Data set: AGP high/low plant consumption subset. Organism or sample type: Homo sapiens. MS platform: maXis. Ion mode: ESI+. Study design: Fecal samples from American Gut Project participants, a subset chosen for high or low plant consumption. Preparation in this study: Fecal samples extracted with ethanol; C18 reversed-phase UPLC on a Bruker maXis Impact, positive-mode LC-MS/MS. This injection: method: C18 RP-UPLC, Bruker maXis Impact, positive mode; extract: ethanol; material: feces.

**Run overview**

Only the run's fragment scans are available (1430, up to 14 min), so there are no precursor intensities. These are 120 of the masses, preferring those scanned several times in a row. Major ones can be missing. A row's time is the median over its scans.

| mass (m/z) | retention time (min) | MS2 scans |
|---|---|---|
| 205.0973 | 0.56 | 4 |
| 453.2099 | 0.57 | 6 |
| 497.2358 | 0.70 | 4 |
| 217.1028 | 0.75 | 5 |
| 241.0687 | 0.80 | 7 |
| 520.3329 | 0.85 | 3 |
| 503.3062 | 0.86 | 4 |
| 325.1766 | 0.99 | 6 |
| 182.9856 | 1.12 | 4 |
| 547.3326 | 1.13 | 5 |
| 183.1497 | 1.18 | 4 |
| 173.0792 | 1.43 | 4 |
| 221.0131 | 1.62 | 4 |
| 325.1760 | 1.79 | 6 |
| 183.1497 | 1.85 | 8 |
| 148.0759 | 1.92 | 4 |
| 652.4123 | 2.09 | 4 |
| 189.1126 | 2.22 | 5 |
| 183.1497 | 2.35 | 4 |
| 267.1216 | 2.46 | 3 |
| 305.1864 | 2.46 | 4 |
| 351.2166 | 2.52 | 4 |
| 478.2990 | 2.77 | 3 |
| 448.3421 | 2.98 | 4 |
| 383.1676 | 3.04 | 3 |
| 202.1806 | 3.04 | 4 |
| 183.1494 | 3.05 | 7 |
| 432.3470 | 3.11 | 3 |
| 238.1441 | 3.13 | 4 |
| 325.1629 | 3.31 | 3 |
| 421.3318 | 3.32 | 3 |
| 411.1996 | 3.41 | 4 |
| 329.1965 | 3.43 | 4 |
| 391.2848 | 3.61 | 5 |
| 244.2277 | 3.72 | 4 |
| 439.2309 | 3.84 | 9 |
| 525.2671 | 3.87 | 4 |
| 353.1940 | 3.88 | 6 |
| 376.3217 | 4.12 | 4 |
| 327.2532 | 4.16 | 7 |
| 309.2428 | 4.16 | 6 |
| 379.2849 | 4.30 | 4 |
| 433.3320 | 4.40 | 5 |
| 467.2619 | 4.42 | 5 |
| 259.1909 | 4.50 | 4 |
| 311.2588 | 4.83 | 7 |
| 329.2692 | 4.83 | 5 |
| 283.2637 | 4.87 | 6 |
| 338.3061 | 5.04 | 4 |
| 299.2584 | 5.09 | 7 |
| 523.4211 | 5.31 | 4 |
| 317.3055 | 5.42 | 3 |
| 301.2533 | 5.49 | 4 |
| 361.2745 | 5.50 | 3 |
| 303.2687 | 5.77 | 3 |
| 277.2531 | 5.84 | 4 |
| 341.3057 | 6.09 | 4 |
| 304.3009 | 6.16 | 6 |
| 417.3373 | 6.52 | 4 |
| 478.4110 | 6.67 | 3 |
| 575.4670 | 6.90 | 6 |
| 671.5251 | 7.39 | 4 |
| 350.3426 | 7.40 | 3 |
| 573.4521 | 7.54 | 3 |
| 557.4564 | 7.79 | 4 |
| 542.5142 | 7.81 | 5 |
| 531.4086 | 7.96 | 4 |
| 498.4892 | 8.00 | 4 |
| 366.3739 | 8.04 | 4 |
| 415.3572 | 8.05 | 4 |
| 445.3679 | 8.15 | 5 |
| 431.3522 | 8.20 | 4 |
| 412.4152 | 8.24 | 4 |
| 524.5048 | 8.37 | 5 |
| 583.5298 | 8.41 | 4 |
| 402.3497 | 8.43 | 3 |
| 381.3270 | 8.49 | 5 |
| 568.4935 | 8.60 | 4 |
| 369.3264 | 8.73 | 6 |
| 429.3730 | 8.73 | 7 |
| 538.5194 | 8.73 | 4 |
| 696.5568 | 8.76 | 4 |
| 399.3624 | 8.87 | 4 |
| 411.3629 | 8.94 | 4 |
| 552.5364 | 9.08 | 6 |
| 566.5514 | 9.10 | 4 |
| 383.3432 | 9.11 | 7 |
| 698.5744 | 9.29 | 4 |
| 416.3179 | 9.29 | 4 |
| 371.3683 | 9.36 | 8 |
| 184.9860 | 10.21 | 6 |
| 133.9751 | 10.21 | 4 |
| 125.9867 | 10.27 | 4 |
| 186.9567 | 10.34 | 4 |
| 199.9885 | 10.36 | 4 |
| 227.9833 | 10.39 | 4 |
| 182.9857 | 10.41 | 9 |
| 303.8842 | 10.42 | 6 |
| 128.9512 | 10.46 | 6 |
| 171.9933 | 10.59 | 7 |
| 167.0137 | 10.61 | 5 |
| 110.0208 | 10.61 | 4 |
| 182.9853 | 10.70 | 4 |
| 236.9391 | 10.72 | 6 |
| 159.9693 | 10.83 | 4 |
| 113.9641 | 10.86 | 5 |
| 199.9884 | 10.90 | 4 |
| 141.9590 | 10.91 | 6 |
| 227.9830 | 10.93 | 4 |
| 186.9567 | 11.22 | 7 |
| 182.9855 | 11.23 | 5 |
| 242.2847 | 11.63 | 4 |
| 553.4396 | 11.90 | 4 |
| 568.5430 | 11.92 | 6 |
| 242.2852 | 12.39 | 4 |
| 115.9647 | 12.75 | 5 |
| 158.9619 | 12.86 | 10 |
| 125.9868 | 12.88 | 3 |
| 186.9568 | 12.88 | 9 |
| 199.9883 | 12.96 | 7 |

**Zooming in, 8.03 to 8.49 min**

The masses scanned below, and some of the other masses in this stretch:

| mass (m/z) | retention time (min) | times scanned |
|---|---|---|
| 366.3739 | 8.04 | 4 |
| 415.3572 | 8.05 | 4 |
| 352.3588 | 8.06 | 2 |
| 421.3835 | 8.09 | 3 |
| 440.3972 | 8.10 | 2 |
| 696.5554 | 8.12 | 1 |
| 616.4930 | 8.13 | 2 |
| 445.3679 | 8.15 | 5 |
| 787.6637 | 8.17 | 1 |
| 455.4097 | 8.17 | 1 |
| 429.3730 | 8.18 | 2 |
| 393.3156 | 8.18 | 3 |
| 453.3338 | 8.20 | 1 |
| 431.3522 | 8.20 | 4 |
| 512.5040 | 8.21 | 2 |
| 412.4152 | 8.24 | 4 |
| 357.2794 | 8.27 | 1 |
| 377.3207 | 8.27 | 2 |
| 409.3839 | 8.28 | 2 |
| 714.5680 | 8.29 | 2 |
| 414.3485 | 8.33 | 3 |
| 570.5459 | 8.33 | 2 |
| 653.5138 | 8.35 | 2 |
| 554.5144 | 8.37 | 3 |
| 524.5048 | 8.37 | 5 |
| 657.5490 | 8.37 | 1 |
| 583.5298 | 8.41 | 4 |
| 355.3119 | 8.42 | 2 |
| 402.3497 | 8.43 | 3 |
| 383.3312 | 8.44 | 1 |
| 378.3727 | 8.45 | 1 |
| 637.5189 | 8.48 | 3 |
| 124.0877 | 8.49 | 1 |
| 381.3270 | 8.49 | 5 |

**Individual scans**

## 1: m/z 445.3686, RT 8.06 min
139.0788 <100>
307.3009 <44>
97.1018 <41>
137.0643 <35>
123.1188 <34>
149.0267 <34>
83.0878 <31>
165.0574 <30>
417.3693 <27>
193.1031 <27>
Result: Best ion formula, uncertain: C29H49O3+. This scan alone may not settle the call. Some main peaks are unassigned, so the spectrum may be mixed.

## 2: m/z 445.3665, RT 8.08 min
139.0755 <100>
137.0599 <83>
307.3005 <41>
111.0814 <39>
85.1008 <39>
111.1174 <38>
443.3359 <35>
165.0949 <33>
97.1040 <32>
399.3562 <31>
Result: Best ion formula, uncertain: C29H49O3+. This scan alone may not settle the call.

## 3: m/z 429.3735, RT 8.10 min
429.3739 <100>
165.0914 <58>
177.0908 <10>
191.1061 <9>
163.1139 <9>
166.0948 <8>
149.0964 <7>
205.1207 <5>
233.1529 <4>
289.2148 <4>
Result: Composition C29H49O2+; not identified further. Class: Prenol lipids. This scan alone may not settle the call.
Peak formulas, by exact mass: 149.0964 C10H13O+; 165.0914 C10H13O2+; 177.0908 C11H13O2+; 429.3739 C29H49O2+ (precursor)

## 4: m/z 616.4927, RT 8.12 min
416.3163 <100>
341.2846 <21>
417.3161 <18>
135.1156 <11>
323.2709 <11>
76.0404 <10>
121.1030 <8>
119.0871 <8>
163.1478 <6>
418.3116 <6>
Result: Best ion formula, uncertain: C38H66NO5+.
Peak formulas, by exact mass: 76.0404 C2H6NO2+; 341.2846 C24H37O+; 416.3163 C26H42NO3+
Structure candidates for C38H65NO5 [M+H]+, most likely first: CCCCCCCCCCCC(=O)OC1CCC2(C)C(CCC3C2CCC2(C)C(C(C)CCC(=O)NCC(=O)O)CCC32)C1: 0.38; not listed: 0.62

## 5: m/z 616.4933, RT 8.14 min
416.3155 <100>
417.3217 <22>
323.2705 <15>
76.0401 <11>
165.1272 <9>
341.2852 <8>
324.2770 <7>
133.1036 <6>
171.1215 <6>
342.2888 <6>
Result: C38H66NO5+; most likely C38H65NO5 as [M+H]+. No structure assigned.

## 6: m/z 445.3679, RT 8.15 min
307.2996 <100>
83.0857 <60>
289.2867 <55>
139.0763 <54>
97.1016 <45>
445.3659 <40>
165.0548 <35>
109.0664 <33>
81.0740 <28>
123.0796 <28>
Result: Best ion formula, uncertain: C29H49O3+.

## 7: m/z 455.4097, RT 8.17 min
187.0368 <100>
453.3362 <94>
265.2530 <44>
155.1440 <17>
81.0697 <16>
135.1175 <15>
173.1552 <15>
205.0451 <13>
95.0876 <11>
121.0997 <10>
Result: C28H55O4+; most likely C28H54O4 as [M+H]+. No structure assigned. Some main peaks are unassigned, so the spectrum may be mixed.

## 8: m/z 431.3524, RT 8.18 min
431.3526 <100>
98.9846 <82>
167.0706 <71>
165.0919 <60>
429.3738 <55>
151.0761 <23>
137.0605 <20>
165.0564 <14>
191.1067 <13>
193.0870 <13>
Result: Low-mass fragments fit 165.0919 C10H13O2+, 151.0761 C9H11O2+, 137.0605 C8H9O2+.

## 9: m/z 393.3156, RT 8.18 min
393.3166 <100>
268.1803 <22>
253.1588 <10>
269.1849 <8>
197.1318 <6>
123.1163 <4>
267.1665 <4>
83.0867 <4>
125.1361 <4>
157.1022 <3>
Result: Best ion formula, uncertain: C28H41O+. This spectrum alone may not be enough to confirm it.

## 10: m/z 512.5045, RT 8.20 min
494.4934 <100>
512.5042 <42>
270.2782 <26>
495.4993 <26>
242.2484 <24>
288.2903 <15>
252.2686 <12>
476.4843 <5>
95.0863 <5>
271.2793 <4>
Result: Composition C32H66NO3+; not identified further.

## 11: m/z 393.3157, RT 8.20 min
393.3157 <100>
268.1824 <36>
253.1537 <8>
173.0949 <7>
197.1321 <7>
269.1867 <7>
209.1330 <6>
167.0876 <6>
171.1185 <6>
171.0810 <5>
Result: Best ion formula, uncertain: C28H41O+.
Peak formulas, by exact mass: 171.0810 C12H11O+; 171.1185 C13H15+; 209.1330 C16H17+; 268.1824 C19H24O+•; 393.3157 C28H41O+ (precursor)
Structure candidates for C28H40O [M+H]+, most likely first: Ergosta-4,6,8(14),22-tetraen-3-one, CC(C)C(C)C=CC(C)C1CCC2=C3C=CC4=CC(=O)CCC4(C)C3CCC21C: 0.33; ergosta-4,6,8,22-tetraen-3-one, CC(C)C(C)C=CC(C)C1CCC2C3=C(CCC21C)C1(C)CCC(=O)C=C1C=C3: 0.04; not listed: 0.63

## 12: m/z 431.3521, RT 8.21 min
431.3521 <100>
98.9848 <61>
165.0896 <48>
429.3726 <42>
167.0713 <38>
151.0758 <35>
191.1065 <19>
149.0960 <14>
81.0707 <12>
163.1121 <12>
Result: Low-mass fragments fit 167.0713 C9H11O3+, 163.1121 C11H15O+, 81.0707 C6H9+.

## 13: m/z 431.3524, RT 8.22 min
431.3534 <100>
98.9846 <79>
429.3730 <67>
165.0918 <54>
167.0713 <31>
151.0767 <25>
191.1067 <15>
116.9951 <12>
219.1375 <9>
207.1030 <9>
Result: Low-mass fragments fit 167.0713 C9H11O3+, 165.0918 C10H13O2+.

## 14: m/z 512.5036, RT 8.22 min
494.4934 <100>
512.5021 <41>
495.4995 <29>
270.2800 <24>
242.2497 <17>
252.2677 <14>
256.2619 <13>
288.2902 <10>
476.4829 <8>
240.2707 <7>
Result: Composition C32H66NO3+; not identified further.

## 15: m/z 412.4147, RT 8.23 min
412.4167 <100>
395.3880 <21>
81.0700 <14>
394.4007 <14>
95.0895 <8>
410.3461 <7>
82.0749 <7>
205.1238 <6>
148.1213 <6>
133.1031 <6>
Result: Best ion formula, uncertain: C26H54NO2+.

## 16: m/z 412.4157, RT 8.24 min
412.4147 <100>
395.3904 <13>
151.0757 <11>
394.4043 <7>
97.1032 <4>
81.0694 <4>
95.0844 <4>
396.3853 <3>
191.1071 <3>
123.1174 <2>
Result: Tentatively NAE 24:0, CCCCCCCCCCCCCCCCCCCCCCCC(=O)NCCO or a related isomer (C26H53NO2, [M+H]+).

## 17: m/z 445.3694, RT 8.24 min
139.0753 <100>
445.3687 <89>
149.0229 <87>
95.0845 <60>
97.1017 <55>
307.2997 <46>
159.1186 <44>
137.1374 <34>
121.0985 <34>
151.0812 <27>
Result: Best ion formula, uncertain: C29H49O3+. This scan alone may not settle the call.

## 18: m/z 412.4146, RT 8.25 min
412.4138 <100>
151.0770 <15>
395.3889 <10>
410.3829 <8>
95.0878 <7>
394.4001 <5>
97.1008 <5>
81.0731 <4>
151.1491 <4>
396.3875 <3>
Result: Neutral losses: NH3 to 395.3889. Low-mass fragments fit 151.1491 C11H19+.

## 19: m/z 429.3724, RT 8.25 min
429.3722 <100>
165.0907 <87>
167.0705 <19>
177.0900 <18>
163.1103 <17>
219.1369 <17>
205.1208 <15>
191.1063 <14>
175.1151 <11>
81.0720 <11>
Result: Best ion formula, uncertain: C29H49O2+.

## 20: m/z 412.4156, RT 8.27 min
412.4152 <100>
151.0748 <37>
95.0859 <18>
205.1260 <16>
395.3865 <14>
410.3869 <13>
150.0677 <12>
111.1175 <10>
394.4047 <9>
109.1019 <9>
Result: Best ion formula, uncertain: C26H54NO2+.

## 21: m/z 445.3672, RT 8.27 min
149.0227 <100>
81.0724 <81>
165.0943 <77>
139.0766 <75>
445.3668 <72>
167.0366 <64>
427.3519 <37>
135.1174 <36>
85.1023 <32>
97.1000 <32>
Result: Low-mass fragments fit 135.1174 C10H15+.

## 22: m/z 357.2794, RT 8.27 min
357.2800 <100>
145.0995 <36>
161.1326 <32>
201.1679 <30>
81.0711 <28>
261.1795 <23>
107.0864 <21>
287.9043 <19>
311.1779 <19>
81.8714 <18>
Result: Best ion formula, uncertain: C24H37O2+. Some main peaks are unassigned, so the spectrum may be mixed.

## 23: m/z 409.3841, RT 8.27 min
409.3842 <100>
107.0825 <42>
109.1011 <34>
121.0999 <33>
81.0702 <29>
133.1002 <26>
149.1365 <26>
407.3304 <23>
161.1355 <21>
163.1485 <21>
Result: Best ion formula, uncertain: C30H49+.

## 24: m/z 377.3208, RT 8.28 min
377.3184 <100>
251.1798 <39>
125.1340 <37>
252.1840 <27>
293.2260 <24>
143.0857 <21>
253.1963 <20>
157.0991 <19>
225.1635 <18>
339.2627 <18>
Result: Low-mass fragments fit 143.0857 C11H11+.

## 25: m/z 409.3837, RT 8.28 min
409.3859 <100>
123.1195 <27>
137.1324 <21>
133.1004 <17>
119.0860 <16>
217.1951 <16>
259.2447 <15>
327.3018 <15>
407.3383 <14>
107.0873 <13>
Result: Best ion formula, uncertain: C30H49+.

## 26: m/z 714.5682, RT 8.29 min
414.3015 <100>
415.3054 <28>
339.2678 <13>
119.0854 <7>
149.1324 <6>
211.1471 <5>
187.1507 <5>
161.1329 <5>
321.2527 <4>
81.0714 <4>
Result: C44H76NO6+; most likely C44H75NO6 as [M+H]+. No structure assigned. Class: Steroids and steroid derivatives.
Peak formulas, by exact mass: 119.0854 C9H11+; 149.1324 C11H17+; 161.1329 C12H17+; 414.3015 C26H40NO3+
Structure candidates for C44H75NO6 [M+H]+, most likely first: CCCCCCCCC=CCCCCCCCC(=O)OC1CCC2(C)C(CCC3C2CC(O)C2(C)C(C(C)CCC(=O)NCC(=O)O)CCC32)C1 (in silico): 0.10; CCCCCCCCC=CCCCCCCCC(=O)OC1CC2C(CCC3CC(O)CCC32C)C2CCC(C(C)CCC(=O)NCC(=O)O)C12C (in silico): 0.03; not listed: 0.87

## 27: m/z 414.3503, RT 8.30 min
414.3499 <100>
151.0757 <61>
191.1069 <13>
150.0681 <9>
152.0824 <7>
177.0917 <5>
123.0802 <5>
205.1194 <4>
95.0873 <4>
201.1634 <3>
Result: Tentative formulas, best first: C24H49NO2P+ 0.10. Low-mass fragments fit 152.0824 C7H10N3O+.

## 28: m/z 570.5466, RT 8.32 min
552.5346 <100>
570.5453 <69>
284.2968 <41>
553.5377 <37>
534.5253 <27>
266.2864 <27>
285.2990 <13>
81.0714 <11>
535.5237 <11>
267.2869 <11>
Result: Composition C35H72NO4+; not identified further.

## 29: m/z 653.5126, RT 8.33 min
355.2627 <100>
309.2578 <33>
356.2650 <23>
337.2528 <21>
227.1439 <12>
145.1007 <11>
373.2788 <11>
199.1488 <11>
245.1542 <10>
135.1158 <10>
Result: Best ion formula, uncertain: C42H69O5+. This scan alone may not settle the call.

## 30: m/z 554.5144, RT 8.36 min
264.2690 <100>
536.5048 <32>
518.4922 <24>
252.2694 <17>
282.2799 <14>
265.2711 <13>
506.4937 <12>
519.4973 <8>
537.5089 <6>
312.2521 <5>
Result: C34H68NO4+; most likely C34H67NO4 as [M+H]+. No structure assigned. Class: Organooxygen compounds.
Peak formulas, by exact mass: 252.2694 C17H34N+; 264.2690 C18H34N+; 282.2799 C18H36NO+; 506.4937 C33H64NO2+ (CH4O2 lost); 536.5048 C34H66NO3+ (H2O lost)

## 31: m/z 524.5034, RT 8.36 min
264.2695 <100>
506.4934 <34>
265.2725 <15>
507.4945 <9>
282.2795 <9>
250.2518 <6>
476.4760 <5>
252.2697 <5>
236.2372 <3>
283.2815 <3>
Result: Cer 18:1;O2/15:0, C33H65NO3, [M+H]+; ceramide by its class-specific fragments. Double-bond positions are not determined.
Peak formulas, by exact mass: 252.2697 C17H34N+; 264.2695 C18H34N+; 282.2795 C18H36NO+

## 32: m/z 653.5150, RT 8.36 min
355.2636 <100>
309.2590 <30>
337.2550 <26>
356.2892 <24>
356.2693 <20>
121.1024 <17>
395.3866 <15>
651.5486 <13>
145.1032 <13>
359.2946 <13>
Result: C42H69O5+; most likely C42H68O5 as [M+H]+. No structure assigned. Class: Steroids and steroid derivatives.
Peak formulas, by exact mass: 121.1024 C9H13+; 309.2590 C23H33+; 337.2550 C24H33O+; 355.2636 C24H35O2+
Structure candidates for C42H68O5 [M+H]+, most likely first: CCCCCC=CCC=CCCCCCCCC(=O)OC1CCC2(C)C(CCC3C2CC(=O)C2(C)C(C(C)CCC(=O)O)CCC32)C1 (in silico): 0.19; not listed: 0.81

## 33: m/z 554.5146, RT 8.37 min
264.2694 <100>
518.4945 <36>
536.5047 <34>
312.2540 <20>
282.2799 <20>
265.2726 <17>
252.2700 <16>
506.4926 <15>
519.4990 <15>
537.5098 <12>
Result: C34H68NO4+; most likely C34H67NO4 as [M+H]+. No structure assigned. Class: Sphingolipids.
Peak formulas, by exact mass: 252.2700 C17H34N+; 264.2694 C18H34N+; 282.2799 C18H36NO+; 312.2540 C18H34NO3+; 518.4945 C34H64NO2+ (2 H2O lost); 536.5047 C34H66NO3+ (H2O lost)

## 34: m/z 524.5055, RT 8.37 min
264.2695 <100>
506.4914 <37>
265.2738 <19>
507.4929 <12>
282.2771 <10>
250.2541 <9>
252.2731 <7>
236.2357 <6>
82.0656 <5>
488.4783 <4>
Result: C33H66NO3+; most likely C33H65NO3 as [M+H]+. No structure assigned. This scan alone may not settle the call.
Peak formulas, by exact mass: 82.0656 C5H8N+; 250.2541 C17H32N+; 264.2695 C18H34N+

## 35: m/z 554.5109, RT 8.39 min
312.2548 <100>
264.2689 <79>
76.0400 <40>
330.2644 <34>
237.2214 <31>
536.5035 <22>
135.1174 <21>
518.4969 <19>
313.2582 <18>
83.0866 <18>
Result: Low-mass fragments fit 135.1174 C10H15+, 76.0400 C2H6NO2+.

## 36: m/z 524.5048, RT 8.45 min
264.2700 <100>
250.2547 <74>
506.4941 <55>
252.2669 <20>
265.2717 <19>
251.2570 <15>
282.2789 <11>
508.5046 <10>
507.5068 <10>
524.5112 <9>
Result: [M+H]+ of Cer 33:1;O2, C33H65NO3 (rule-based lipid annotation). Only the total of carbons and double bonds is known.
Peak formulas, by exact mass: 250.2547 C17H32N+; 264.2700 C18H34N+; 506.4941 C33H64NO2+ (H2O lost); 524.5112 C33H66NO3+ (precursor)

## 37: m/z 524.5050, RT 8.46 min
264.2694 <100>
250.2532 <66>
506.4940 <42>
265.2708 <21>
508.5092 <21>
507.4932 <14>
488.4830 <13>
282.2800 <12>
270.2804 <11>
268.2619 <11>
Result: Fragments are those of a ceramide. Mass fits Cer 33:1;O2, C33H65NO3, as [M+H]+. Sum composition; the individual chains are not resolved.
Peak formulas, by exact mass: 250.2532 C17H32N+; 264.2694 C18H34N+; 270.2804 C17H36NO+; 282.2800 C18H36NO+; 506.4940 C33H64NO2+ (H2O lost)

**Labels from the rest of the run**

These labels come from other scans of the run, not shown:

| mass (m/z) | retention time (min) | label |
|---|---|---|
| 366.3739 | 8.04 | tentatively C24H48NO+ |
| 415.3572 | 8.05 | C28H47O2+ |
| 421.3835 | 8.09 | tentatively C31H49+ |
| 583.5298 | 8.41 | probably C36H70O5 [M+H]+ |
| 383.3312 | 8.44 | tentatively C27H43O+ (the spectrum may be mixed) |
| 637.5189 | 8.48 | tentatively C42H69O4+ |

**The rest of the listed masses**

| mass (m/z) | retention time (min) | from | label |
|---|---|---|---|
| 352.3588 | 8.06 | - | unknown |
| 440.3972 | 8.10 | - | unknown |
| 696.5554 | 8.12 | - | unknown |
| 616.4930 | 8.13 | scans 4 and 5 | probably C38H65NO5 [M+H]+ |
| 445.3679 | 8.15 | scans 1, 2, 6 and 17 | tentatively C29H49O3+ (the spectrum may be mixed) |
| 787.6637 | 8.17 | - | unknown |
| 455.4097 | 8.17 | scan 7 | probably C28H54O4 [M+H]+ (the spectrum may be mixed) |
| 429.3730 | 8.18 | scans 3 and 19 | probably C29H49O2+ |
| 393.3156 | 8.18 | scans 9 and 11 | tentatively C28H41O+ |
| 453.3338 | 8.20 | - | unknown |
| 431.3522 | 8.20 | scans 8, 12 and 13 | unknown |
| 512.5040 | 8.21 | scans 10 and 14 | probably C32H66NO3+ |
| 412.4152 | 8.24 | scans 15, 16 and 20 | tentatively NAE 24:0 or an isomer, C26H53NO2 [M+H]+ |
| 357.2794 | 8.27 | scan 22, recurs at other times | tentatively C24H37O2+ (the spectrum may be mixed) (perhaps background, or a peak's tail) |
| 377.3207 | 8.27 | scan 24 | unknown |
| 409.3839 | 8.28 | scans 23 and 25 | tentatively C30H49+ |
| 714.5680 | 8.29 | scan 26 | probably C44H75NO6 [M+H]+ |
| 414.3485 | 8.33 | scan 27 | unknown |
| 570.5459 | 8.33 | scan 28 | probably C35H72NO4+ |
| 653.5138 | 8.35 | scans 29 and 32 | probably C42H68O5 [M+H]+ |
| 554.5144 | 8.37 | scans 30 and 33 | probably C34H67NO4 [M+H]+ |
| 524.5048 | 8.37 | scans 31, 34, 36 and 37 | Cer 18:1;O2/15:0, C33H65NO3 [M+H]+ |
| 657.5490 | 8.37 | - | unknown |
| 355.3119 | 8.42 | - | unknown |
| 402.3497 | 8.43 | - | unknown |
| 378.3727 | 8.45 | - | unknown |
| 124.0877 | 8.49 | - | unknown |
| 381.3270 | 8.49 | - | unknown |